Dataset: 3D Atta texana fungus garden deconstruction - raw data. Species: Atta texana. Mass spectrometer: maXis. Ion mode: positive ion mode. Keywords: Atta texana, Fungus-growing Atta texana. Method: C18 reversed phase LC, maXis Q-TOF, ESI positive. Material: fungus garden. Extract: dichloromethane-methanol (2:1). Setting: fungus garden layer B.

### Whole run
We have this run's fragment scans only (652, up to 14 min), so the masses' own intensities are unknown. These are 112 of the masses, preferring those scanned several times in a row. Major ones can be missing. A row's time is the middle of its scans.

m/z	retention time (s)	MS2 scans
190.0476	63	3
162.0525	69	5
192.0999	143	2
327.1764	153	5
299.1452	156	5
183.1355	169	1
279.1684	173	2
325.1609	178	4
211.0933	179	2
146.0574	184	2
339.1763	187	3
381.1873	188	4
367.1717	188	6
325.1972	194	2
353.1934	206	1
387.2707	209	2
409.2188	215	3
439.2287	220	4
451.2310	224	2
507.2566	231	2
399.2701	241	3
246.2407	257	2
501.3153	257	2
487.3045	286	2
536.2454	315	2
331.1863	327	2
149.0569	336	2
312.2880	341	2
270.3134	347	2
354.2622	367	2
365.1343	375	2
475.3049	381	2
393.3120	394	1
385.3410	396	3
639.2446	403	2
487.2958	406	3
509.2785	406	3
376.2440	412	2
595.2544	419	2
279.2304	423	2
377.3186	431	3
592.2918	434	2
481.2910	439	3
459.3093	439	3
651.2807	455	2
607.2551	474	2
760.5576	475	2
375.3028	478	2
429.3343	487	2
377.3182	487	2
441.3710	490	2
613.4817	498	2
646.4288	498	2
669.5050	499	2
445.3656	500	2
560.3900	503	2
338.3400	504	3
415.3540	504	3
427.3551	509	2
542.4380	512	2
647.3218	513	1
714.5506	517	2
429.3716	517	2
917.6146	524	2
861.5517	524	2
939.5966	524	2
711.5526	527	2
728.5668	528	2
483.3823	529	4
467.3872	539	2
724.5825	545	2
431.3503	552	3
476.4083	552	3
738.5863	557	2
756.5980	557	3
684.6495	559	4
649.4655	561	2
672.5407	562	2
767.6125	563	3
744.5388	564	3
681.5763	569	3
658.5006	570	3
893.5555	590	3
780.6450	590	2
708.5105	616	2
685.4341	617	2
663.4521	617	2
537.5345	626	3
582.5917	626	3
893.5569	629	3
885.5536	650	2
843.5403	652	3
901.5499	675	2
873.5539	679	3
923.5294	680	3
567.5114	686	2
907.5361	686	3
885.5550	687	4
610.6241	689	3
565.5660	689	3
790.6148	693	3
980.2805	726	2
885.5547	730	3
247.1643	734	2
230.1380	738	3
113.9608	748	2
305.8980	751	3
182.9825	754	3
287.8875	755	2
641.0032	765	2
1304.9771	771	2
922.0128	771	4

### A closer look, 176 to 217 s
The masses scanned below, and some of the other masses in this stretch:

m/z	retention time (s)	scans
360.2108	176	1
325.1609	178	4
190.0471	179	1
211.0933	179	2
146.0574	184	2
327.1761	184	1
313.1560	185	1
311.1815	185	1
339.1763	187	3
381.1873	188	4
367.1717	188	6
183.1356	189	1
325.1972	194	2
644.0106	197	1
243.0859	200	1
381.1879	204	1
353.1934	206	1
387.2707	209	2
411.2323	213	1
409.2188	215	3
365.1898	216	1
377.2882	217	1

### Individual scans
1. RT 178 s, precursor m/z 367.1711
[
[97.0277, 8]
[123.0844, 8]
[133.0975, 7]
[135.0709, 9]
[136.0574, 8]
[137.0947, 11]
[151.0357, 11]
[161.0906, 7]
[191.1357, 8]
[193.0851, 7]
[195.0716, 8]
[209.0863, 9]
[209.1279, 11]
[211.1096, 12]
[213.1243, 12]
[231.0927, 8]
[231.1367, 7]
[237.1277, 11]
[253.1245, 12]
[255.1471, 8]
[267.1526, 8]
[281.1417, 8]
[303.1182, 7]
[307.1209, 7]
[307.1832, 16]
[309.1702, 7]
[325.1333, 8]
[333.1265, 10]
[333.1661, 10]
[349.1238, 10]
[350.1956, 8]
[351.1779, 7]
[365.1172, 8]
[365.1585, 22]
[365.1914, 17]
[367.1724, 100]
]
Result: Ion formula probably C17H28NaO7+. This scan alone may not settle the call.

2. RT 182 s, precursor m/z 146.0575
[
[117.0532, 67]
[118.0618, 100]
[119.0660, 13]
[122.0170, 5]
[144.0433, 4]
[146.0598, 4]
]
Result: Mass differences fit CO to 118.0618. Ion formula probably C7H9NNaO+. The call may need more than this one scan.

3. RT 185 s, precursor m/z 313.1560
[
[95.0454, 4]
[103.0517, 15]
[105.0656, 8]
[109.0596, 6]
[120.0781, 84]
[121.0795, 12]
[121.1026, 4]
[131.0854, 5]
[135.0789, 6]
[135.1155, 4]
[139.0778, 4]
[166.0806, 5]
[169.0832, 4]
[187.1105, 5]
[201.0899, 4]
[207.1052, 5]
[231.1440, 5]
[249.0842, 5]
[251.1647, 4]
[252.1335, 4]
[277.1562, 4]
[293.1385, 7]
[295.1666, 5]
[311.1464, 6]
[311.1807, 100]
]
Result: Ion formula probably C18H21N2O3+. This scan alone may not settle the call.

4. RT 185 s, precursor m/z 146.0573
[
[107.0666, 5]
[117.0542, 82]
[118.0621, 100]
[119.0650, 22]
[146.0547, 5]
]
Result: Mass differences fit CO to 118.0621. Ion formula probably C7H9NNaO+.

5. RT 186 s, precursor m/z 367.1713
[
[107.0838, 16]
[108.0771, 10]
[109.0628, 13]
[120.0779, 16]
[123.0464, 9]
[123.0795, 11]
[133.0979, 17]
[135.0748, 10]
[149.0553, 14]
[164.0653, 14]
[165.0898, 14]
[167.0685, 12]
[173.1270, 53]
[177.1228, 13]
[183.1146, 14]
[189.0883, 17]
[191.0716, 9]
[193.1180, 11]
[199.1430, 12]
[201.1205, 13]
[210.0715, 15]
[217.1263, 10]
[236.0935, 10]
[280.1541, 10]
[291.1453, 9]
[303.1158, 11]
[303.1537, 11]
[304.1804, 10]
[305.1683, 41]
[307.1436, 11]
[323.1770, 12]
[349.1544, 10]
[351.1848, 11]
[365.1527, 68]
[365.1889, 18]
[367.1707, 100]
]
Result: Ion formula probably C17H28NaO7+. This scan alone may not settle the call.

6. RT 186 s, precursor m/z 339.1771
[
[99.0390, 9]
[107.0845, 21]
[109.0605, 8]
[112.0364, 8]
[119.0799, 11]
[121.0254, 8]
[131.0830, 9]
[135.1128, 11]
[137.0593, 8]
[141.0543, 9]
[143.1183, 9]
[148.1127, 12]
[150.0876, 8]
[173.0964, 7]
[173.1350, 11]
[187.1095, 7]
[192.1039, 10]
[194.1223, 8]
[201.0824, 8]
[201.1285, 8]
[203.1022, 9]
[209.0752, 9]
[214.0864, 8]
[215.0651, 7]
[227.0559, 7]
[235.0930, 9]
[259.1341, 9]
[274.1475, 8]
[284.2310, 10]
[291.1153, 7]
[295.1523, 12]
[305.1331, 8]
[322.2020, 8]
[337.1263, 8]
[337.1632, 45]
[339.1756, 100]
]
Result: Ion formula probably C16H28NaO6+.

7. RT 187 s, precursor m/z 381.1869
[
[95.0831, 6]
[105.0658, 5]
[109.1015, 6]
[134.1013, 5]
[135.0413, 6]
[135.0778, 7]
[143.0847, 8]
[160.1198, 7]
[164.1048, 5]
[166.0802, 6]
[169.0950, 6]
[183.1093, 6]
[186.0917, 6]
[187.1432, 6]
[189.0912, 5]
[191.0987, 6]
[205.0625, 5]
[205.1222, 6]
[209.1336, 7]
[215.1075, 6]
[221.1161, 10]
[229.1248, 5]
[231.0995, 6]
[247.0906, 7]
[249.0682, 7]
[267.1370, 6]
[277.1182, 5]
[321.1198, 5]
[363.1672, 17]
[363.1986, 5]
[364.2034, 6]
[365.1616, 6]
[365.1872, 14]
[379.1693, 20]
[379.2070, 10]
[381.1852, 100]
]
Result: Fragments with one fitting formula: 143.0847 C11H11+, 109.1015 C8H13+, 105.0658 C3H9N2O2+. No confident formula. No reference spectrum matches.

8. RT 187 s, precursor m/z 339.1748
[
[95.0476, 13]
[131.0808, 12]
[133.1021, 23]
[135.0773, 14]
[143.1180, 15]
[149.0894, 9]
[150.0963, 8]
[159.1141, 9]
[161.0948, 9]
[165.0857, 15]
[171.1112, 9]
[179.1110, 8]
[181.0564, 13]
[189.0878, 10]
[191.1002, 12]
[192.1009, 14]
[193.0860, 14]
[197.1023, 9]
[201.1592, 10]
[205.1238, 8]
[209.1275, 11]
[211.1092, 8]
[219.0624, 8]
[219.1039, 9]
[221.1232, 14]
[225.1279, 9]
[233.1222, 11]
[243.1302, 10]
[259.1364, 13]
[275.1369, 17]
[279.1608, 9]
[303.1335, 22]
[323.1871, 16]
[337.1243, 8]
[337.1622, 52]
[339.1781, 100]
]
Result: Fragments with one fitting formula: 143.1180 C7H15N2O+, 131.0808 C5H11N2O2+. No confident formula. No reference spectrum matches.

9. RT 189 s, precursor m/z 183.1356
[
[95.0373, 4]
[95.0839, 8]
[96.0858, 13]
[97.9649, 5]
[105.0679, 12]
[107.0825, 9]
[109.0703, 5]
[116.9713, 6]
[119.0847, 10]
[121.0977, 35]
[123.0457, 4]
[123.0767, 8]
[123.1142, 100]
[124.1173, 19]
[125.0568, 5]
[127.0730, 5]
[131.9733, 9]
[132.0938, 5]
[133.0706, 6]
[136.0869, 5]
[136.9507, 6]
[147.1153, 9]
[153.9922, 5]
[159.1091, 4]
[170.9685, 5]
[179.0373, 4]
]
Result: Mass differences fit C2H4O2 to 123.1142. No confident formula. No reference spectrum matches.

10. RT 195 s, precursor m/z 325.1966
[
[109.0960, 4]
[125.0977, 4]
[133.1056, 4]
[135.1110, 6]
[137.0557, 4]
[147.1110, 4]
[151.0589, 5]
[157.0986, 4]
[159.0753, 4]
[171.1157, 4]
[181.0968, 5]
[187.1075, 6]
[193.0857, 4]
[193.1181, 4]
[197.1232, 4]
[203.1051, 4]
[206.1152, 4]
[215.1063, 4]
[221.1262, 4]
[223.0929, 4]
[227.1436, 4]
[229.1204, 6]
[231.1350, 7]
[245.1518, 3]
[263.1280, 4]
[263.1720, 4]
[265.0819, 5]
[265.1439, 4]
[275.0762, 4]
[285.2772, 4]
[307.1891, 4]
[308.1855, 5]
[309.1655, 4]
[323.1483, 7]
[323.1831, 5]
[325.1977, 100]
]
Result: Ion formula probably C16H30NaO5+. This scan alone may not settle the call.

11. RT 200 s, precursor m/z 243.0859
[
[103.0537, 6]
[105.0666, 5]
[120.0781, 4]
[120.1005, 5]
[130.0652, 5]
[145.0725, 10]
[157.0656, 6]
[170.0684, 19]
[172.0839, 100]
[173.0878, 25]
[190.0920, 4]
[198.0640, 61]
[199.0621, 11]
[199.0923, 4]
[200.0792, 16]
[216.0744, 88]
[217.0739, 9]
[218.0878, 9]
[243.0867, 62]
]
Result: Mass differences fit HCN to 216.0744, HNCO to 200.0792, CH3NO to 198.0640. Ion formula probably C12H11N4O2+. This scan alone may not settle the call. Much of the strong signal is not assigned to this ion.

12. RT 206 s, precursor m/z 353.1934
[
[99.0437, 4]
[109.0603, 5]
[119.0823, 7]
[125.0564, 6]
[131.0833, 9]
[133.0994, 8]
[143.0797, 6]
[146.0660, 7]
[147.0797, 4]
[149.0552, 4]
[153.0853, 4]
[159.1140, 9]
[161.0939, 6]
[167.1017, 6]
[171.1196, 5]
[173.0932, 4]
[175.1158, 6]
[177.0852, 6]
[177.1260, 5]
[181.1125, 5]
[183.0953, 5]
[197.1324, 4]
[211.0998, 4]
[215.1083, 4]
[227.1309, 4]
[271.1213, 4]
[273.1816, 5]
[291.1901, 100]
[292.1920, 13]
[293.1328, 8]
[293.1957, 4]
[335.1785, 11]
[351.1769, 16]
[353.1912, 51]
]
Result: Ion formula probably C17H30NaO6+. This scan alone may not settle the call. Much of the strong signal is not assigned to this ion.

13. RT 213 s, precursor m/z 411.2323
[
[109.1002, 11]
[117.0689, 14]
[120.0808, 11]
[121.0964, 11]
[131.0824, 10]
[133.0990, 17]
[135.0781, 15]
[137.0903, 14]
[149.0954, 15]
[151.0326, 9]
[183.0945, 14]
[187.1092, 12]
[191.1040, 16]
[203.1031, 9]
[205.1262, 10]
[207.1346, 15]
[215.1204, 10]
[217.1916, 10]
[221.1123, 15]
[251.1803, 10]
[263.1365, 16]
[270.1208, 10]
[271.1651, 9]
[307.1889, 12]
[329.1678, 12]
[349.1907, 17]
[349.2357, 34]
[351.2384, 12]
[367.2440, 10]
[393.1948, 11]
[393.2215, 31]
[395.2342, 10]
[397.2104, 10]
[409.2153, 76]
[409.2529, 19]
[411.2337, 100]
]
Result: Mass differences fit H2O to 393.2215, CO2 to 367.2440. Fragments with one fitting formula: 121.0964 C4H13N2O2+, 120.0808 C8H10N+. No confident formula. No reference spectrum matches.

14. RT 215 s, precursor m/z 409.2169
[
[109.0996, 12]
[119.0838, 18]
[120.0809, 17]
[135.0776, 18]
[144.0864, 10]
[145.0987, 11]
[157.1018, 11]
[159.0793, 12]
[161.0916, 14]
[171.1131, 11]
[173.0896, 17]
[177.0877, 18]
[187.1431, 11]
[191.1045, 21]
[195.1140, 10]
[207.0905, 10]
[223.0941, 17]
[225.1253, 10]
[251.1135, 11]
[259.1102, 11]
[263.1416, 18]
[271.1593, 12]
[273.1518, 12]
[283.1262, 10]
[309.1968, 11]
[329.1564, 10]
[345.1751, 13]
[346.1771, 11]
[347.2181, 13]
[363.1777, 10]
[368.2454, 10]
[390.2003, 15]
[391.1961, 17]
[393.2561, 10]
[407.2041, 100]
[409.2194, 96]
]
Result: Fragments with one fitting formula: 161.0916 C6H13N2O3+, 157.1018 C12H13+, 120.0809 C8H10N+. No confident formula. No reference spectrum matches.

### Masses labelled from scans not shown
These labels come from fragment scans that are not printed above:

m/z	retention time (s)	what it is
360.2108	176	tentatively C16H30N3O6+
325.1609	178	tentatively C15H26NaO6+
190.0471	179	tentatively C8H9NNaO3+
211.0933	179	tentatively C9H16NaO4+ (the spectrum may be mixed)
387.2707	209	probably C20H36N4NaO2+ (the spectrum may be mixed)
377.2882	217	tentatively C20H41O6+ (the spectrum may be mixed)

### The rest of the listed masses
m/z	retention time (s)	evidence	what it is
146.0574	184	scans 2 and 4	tentatively C7H9NNaO+
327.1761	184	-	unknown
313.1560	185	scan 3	tentatively C18H21N2O3+
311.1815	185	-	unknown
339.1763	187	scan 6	tentatively C16H28NaO6+
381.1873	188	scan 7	unknown
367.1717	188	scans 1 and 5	tentatively C17H28NaO7+
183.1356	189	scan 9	unknown
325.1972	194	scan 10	tentatively C16H30NaO5+
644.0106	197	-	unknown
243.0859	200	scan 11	tentatively C12H11N4O2+ (the spectrum may be mixed)
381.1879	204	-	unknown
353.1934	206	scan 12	tentatively C17H30NaO6+ (the spectrum may be mixed)
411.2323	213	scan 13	unknown
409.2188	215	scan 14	unknown
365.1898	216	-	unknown